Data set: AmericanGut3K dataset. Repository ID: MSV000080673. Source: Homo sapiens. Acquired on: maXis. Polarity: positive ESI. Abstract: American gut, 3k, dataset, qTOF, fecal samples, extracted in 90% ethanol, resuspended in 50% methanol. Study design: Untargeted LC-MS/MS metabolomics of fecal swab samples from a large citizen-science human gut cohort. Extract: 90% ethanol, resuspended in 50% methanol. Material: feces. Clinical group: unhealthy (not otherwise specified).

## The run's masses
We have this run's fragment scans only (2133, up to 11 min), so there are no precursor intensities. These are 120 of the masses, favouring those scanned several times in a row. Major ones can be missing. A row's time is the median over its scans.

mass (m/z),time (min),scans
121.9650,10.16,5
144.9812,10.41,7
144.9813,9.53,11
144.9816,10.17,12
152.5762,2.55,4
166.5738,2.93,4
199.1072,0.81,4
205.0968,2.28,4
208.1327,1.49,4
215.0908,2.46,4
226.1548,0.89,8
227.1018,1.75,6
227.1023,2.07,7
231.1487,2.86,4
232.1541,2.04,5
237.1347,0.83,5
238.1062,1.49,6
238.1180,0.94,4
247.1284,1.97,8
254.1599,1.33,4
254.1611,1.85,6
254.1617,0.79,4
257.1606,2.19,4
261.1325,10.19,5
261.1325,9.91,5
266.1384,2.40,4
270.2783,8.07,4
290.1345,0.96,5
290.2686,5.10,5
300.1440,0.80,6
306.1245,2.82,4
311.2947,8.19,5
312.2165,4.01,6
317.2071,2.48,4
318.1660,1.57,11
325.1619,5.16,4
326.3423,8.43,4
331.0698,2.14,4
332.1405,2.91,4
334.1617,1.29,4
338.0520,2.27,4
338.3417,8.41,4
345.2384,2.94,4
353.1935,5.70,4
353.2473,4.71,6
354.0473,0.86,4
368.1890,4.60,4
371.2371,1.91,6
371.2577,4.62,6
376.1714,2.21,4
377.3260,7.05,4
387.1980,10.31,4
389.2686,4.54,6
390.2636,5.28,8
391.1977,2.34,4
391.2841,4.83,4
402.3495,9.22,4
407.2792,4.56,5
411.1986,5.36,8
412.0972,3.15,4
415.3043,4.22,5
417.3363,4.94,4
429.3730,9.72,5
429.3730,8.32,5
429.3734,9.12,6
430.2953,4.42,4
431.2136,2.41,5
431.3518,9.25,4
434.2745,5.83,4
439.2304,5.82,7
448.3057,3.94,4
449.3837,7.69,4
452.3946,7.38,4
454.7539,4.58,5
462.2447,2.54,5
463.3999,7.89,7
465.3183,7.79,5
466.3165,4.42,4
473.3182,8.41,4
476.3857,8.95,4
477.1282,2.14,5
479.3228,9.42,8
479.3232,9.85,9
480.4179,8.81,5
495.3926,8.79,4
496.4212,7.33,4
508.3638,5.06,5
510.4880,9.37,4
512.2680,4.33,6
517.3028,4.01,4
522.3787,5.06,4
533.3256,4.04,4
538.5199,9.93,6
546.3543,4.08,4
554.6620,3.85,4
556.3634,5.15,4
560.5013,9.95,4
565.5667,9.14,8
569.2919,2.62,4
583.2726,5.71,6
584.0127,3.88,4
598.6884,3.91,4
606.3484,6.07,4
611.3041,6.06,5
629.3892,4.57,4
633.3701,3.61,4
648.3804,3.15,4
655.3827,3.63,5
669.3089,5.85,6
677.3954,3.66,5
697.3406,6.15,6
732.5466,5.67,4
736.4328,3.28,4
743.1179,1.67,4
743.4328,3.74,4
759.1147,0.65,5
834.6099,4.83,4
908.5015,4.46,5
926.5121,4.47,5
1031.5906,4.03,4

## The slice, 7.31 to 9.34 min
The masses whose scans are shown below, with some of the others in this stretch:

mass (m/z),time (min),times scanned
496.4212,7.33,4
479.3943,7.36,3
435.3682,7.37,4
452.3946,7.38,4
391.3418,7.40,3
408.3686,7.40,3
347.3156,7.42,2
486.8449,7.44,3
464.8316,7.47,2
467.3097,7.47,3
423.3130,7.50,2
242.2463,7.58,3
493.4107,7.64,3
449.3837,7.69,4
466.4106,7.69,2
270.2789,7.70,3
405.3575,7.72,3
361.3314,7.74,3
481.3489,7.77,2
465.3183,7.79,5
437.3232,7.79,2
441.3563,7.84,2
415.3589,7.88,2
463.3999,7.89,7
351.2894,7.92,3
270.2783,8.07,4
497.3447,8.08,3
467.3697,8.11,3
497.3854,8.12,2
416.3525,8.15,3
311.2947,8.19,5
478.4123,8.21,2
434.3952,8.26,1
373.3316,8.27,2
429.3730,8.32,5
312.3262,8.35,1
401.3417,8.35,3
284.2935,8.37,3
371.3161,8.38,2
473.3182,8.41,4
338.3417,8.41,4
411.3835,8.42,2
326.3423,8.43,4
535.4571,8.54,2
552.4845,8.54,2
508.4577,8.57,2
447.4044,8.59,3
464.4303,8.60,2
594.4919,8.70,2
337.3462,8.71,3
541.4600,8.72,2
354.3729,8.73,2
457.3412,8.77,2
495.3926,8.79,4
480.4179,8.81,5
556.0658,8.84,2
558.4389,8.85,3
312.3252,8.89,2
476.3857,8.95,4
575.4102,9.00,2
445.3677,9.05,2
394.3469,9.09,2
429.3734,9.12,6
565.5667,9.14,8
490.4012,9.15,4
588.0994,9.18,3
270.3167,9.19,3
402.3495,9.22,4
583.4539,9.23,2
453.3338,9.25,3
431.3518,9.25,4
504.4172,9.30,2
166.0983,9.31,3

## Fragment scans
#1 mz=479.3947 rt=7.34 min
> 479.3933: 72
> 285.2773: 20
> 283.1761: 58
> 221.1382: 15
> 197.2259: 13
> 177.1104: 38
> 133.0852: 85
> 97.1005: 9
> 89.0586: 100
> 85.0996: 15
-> Ion C26H55O7+, likely [M+H]+ of C26H54O7; structure open. Likely class: Organooxygen compounds.
Peak assignments: 97.1005 C7H13+; 197.2259 C14H29+; 283.1761 C12H27O7+; 285.2773 C18H37O2+; 479.3933 precursor
Structure candidates for C26H54O7 [M+H]+, most likely first: 3,6,9,12,15,18-Hexaoxadotriacontan-1-ol, CCCCCCCCCCCCCCOCCOCCOCCOCCOCCOCCO, p=47%; none of these, p=53%

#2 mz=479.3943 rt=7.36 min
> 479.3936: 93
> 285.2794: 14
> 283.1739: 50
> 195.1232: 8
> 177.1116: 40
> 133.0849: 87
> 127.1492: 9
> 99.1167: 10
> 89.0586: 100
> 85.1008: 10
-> Ion C26H55O7+, likely [M+H]+ of C26H54O7; structure open.
Peak assignments: 85.1008 C6H13+; 99.1167 C7H15+; 195.1232 C8H19O5+; 283.1739 C12H27O7+; 285.2794 C18H37O2+; 479.3936 precursor
Structure candidates for C26H54O7 [M+H]+, most likely first: 3,6,9,12,15,18-Hexaoxadotriacontan-1-ol, CCCCCCCCCCCCCCOCCOCCOCCOCCOCCOCCO, p=47%; none of these, p=53%

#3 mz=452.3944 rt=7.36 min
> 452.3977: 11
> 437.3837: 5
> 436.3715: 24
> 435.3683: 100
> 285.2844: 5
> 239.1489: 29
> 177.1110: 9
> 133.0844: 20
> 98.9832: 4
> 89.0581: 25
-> The ion is C24H54NO6+. This ion alone may not settle the call.
Peak assignments: 239.1489 C10H23O6+; 435.3683 C24H51O6+; 452.3977 precursor

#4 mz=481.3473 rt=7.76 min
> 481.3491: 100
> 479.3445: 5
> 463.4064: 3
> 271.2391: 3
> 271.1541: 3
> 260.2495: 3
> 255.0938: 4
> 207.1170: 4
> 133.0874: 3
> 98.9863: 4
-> Ion formula probably C26H50NaO6+. This ion alone may not settle the call.

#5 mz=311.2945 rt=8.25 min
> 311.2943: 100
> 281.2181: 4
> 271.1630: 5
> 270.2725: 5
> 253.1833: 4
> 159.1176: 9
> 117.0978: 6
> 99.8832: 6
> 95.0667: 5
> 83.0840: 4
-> Ion formula probably C20H39O2+.

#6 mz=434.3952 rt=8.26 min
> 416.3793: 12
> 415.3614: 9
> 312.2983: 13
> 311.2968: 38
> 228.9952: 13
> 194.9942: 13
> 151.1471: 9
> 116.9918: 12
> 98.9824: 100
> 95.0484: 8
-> Small ions: 151.1471 C11H19+.

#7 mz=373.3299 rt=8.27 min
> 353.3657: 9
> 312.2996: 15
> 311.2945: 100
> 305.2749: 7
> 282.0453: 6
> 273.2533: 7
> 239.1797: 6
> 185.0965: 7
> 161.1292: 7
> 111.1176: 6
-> Ion C22H45O4+, likely [M+H]+ of C22H44O4; structure open.
Peak assignments: 311.2945 C20H39O2+
Structure candidates for C22H44O4 [M+H]+, most likely first: 2-(2-hydroxyethoxy)ethyl octadecanoate, CCCCCCCCCCCCCCCCCC(=O)OCCOCCO, p=44%; 2-(2-hydroxyethoxy)ethyl 16-methylheptadecanoate, CC(C)CCCCCCCCCCCCCCC(=O)OCCOCCO, p=17%; 2-(2-hydroxyethoxy)ethyl 2-octyldecanoate, CCCCCCCCC(CCCCCCCC)C(=O)OCCOCCO, p=4%; none of these, p=35%

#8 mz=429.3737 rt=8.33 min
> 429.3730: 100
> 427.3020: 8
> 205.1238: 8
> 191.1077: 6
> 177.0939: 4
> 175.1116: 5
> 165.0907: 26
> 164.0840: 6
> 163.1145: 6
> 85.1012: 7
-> Ion formula probably C29H49O2+.

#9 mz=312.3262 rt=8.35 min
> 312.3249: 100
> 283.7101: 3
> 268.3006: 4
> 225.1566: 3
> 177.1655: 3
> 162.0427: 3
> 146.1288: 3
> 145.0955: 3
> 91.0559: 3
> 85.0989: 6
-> The ion is C20H42NO+. A better scan would help confirm this.

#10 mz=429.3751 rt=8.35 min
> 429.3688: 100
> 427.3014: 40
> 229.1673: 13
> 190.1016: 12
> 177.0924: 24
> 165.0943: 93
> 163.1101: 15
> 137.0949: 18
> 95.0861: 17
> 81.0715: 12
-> Ion formula probably C29H49O2+. A better scan would help confirm this.

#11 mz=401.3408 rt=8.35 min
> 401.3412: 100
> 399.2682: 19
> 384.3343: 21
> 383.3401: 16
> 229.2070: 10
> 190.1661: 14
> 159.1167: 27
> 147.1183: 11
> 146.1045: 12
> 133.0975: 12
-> The ion is C27H45O2+.

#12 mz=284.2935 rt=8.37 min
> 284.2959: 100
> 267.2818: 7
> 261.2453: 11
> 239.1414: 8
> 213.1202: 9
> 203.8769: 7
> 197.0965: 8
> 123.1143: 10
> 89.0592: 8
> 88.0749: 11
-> Ion formula probably C18H38NO+.

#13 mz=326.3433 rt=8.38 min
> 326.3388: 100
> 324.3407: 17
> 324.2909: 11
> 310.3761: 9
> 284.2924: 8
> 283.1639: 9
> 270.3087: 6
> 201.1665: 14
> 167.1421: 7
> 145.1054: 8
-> Ion formula probably C21H44NO+. A better scan would help confirm this.

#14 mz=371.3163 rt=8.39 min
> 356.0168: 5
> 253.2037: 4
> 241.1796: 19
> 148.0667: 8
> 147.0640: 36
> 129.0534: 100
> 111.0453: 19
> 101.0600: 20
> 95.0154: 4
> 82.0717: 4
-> [M+H]+ of C22H42O4; best candidate, uncertain: Di(2-ethylhexyl) adipate, CCCCC(CC)COC(=O)CCCCC(=O)OCC(CC)CCCC. Likely class: Fatty Acyls.
Peak assignments: 101.0600 C5H9O2+; 129.0534 C6H9O3+; 147.0640 C6H11O4+; 241.1796 C14H25O3+
Structure candidates for C22H42O4 [M+H]+, most likely first: Di(2-ethylhexyl) adipate, CCCCC(CC)COC(=O)CCCCC(=O)OCC(CC)CCCC, p=69%; bis(2,2,4-trimethylpentyl) hexanedioate, CC(C)CC(C)(C)COC(=O)CCCCC(=O)OCC(C)(C)CC(C)C, p=5%; Dioctyl adipate, CCCCCCCCOC(=O)CCCCC(=O)OCCCCCCCC, p=4%; none of these, p=22%

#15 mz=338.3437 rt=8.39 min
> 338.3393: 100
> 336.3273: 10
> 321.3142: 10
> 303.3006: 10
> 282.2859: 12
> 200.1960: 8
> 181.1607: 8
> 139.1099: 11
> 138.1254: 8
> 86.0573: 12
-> The ion is C22H44NO+. A better scan would help confirm this.

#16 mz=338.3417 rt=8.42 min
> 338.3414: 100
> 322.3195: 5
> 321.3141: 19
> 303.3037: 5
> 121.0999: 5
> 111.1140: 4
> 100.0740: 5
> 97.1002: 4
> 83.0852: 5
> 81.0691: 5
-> Likely the lipid FA 22:1 amide (C22H43NO, [M+H]+).
Peak assignments: 81.0691 C6H9+; 83.0852 C6H11+; 97.1002 C7H13+; 121.0999 C9H13+; 303.3037 C22H39+; 321.3141 C22H41O+; 338.3414 precursor

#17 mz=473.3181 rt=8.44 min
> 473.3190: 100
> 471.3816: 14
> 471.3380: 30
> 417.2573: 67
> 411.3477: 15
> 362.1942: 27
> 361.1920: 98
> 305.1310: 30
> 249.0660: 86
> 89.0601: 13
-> Ion C29H46O3P+, likely [M+H]+ of C29H45O3P; structure open. A better scan would help confirm this.
Peak assignments: 249.0660 C13H14O3P+; 305.1310 C17H22O3P+; 361.1920 C21H30O3P+; 473.3190 precursor
Structure candidates for C29H45O3P [M+H]+, most likely first: CC(C)(C)c1ccc(OP(C)(=O)Oc2ccc(C(C)(C)C)cc2C(C)(C)C)c(C(C)(C)C)c1, p=22%; bis(2,4-ditert-butylphenyl) methyl phosphite, COP(Oc1ccc(C(C)(C)C)cc1C(C)(C)C)Oc1ccc(C(C)(C)C)cc1C(C)(C)C, p=12%; Cc1cc(C(C)(C)C)c(OP(O)Oc2ccc(C(C)(C)C)cc2C(C)(C)C)c(C(C)(C)C)c1, p=10%; none of these, p=56%

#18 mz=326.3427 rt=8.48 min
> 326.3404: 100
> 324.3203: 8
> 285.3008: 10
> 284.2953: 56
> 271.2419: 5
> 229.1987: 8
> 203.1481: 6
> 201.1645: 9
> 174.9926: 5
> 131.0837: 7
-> Ion C21H44NO+, likely [M+H]+ of C21H43NO; structure open. A better scan would help confirm this.
Peak assignments: 284.2953 C18H38NO+; 326.3404 precursor
Structure candidates for C21H43NO [M+H]+, most likely first: N-propyloctadecanamide, CCCCCCCCCCCCCCCCCC(=O)NCCC, p=11%; none of these, p=89%

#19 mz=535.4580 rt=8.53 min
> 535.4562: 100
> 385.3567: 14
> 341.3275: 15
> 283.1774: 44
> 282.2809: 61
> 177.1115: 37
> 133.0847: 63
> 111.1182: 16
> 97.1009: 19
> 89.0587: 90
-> Ion formula probably C30H63O7+.
Peak assignments: 97.1009 C7H13+; 535.4562 precursor
Structure candidates for C30H62O7 [M+H]+, most likely first: CCCCCCCCCCCCCCCCCCOCCOCCOCCOCCOCCOCCO, p=38%; none of these, p=62%

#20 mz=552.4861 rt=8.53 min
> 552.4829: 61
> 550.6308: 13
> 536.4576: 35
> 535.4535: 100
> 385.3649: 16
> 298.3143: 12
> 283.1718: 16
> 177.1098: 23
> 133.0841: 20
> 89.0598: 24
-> Ion formula probably C30H66NO7+. A better scan would help confirm this.

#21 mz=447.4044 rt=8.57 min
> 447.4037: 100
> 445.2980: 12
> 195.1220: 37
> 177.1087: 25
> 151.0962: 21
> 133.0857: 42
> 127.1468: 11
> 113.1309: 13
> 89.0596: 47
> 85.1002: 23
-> Ion formula probably C26H55O5+.
Peak assignments: 85.1002 C6H13+; 127.1468 C9H19+; 151.0962 C6H15O4+; 195.1220 C8H19O5+; 447.4037 precursor
Structure candidates for C26H54O5 [M+H]+, most likely first: 2-[2-[2-(2-octadecoxyethoxy)ethoxy]ethoxy]ethanol, CCCCCCCCCCCCCCCCCCOCCOCCOCCOCCO, p=38%; none of these, p=62%

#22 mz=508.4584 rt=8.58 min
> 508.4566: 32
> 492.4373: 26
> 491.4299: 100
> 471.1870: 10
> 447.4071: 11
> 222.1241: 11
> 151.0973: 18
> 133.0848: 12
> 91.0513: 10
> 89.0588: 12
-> Ion C28H62NO6+, likely [M+NH4]+ of C28H58O6; structure open. A better scan would help confirm this.
Peak assignments: 491.4299 C28H59O6+; 508.4566 precursor
Structure candidates for C28H58O6 [M+NH4]+, most likely first: 2-[2-[2-[2-(2-octadecoxyethoxy)ethoxy]ethoxy]ethoxy]ethanol, CCCCCCCCCCCCCCCCCCOCCOCCOCCOCCOCCO, p=36%; none of these, p=64%

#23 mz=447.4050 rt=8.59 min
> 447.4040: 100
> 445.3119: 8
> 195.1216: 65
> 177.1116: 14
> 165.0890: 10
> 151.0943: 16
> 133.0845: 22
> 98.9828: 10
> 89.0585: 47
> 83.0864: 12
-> Ion C26H55O5+, likely [M+H]+ of C26H54O5; structure open.
Peak assignments: 195.1216 C8H19O5+; 447.4040 precursor
Structure candidates for C26H54O5 [M+H]+, most likely first: 2-[2-[2-(2-octadecoxyethoxy)ethoxy]ethoxy]ethanol, CCCCCCCCCCCCCCCCCCOCCOCCOCCOCCO, p=49%; none of these, p=51%

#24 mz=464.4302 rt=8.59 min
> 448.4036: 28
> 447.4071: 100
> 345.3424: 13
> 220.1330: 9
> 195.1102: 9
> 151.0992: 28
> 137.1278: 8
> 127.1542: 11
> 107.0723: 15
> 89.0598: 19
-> Comes out with scan 23, and together they fit one molecule, C26H54O5, as [M+H]+ there and [M+NH4]+ here. So this ion is probably C26H58NO5+.

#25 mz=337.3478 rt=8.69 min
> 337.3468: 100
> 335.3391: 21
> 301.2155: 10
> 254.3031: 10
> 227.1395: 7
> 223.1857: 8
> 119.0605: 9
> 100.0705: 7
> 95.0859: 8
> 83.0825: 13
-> The ion is C23H45O+. A better scan would help confirm this.

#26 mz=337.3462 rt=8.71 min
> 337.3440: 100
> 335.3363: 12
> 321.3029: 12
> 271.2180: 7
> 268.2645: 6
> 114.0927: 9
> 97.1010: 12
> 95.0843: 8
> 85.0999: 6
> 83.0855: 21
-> Ion formula probably C23H45O+. A better scan would help confirm this.

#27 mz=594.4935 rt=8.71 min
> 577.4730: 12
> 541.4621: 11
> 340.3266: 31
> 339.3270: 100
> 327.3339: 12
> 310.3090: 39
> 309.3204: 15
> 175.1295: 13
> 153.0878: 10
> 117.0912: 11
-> Ion formula probably C32H68NO8+. A better scan would help confirm this.

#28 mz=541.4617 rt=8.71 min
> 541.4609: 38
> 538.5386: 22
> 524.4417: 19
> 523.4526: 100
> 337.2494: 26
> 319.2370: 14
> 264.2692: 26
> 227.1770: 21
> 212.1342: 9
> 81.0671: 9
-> Unassigned.

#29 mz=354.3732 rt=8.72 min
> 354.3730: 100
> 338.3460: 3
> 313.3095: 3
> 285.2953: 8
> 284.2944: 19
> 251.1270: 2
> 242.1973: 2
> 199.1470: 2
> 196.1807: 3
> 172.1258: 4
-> [M+H]+ of C23H47NO; a weak lead is N-undecyldodecanamide, CCCCCCCCCCCNC(=O)CCCCCCCCCCC or something close to it.

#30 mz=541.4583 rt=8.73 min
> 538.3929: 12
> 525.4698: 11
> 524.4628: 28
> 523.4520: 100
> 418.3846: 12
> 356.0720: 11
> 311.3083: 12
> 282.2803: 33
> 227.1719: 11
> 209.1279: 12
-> Ion formula probably C34H62NaO3+. This ion alone may not settle the call.

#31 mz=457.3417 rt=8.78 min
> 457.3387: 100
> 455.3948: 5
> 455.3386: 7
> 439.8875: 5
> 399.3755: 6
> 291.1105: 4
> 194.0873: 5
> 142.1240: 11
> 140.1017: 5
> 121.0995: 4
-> Ion formula probably C28H45N2O3+. A better scan would help confirm this.

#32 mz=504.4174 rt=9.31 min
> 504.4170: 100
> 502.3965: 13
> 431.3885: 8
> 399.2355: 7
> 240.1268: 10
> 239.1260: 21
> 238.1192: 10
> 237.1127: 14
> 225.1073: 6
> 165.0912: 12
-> Small ions: 165.0912 C10H13O2+.

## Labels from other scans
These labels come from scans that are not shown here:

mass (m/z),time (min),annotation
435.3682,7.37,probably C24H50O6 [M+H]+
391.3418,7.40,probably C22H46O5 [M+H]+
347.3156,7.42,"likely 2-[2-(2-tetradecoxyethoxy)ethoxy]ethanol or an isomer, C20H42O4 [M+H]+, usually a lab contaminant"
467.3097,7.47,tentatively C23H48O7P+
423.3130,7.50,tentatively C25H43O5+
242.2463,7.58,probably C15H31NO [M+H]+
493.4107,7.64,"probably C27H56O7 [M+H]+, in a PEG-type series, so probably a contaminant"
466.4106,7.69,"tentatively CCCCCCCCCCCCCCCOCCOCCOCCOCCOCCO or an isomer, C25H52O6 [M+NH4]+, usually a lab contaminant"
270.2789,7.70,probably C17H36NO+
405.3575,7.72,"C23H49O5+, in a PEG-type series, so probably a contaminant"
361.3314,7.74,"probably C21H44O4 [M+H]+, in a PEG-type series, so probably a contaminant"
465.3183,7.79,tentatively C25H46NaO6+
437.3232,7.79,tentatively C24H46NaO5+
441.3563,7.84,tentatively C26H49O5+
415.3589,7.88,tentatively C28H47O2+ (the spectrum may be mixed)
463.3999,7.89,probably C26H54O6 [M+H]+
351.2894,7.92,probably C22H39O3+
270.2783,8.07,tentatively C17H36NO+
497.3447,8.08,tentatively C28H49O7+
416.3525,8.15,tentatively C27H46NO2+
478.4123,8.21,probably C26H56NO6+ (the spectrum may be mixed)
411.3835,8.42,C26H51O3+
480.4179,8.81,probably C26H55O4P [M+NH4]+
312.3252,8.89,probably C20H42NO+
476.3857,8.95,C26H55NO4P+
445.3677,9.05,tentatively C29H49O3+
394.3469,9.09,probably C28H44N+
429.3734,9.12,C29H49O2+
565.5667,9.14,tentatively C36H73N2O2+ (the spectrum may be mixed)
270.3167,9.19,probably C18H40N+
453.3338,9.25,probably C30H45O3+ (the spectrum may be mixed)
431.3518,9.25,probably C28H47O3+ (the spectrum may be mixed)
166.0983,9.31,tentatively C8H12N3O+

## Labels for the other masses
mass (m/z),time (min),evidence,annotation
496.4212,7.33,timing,probably [M+NH4]+ of the molecule that gives 479.3943 (C26H54O7)
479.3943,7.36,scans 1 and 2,probably C26H54O7 [M+H]+
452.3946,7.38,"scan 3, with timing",probably [M+NH4]+ of the molecule that gives 435.3682 (C24H50O6)
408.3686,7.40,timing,probably [M+NH4]+ of the molecule that gives 391.3418 (C22H46O5)
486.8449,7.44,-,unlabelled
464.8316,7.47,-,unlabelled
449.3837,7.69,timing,"probably [M+H]+ of the molecule that gives 466.4106 (tentatively CCCCCCCCCCCCCCCOCCOCCOCCOCCOCCO or an isomer), usually a lab contaminant"
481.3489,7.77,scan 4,tentatively C26H50NaO6+
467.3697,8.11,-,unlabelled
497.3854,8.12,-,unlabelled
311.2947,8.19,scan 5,tentatively C20H39O2+
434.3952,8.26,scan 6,unlabelled
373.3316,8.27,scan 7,probably C22H44O4 [M+H]+
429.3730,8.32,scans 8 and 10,tentatively C29H49O2+
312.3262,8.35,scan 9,probably C20H42NO+
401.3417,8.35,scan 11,probably C27H45O2+
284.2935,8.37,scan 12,tentatively C18H38NO+
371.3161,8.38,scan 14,"tentatively Di(2-ethylhexyl) adipate, C22H42O4 [M+H]+, usually a lab contaminant"
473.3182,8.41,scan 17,probably C29H45O3P [M+H]+
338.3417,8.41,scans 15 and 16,"likely FA 22:1 amide, C22H43NO [M+H]+, usually a lab contaminant"
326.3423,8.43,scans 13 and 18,probably C21H43NO [M+H]+
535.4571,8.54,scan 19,"tentatively C30H63O7+, in a PEG-type series, so probably a contaminant"
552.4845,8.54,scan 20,tentatively C30H66NO7+
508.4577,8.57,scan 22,probably C28H58O6 [M+NH4]+
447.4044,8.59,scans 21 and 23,"probably C26H54O5 [M+H]+, in a PEG-type series, so probably a contaminant"
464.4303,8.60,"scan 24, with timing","probably [M+NH4]+ of the molecule that gives 447.4044 (C26H54O5), in a PEG-type series, so probably a contaminant"
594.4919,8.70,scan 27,tentatively C32H68NO8+
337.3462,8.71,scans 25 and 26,probably C23H45O+
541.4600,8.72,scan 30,tentatively C34H62NaO3+
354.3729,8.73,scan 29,"tentatively N-undecyldodecanamide or an isomer, C23H47NO [M+H]+"
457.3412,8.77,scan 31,tentatively C28H45N2O3+
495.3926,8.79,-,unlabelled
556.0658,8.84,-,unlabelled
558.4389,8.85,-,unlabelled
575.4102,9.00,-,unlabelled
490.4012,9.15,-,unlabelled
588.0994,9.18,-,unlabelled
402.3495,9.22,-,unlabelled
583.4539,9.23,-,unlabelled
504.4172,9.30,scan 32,unlabelled

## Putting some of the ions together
- At 7.36 min, 2 masses probably come from one molecule, C26H54O7: 479.3943 [M+H]+ and 496.4212 [M+NH4]+.
- At 7.37 min, 2 masses probably come from one molecule, C24H50O6: 435.3682 [M+H]+ and 452.3946 [M+NH4]+.
- At 7.40 min, 2 masses probably come from one molecule, C22H46O5: 391.3418 [M+H]+ and 408.3686 [M+NH4]+.
- At 7.69 min, 2 masses probably come from one molecule, tentatively CCCCCCCCCCCCCCCOCCOCCOCCOCCOCCO or an isomer (C25H52O6), usually a lab contaminant: 466.4106 [M+NH4]+ and 449.3837 [M+H]+.
- At 8.59 min, 2 masses probably come from one molecule, C26H54O5, in a PEG-type series, so probably a contaminant: 447.4044 [M+H]+ and 464.4303 [M+NH4]+.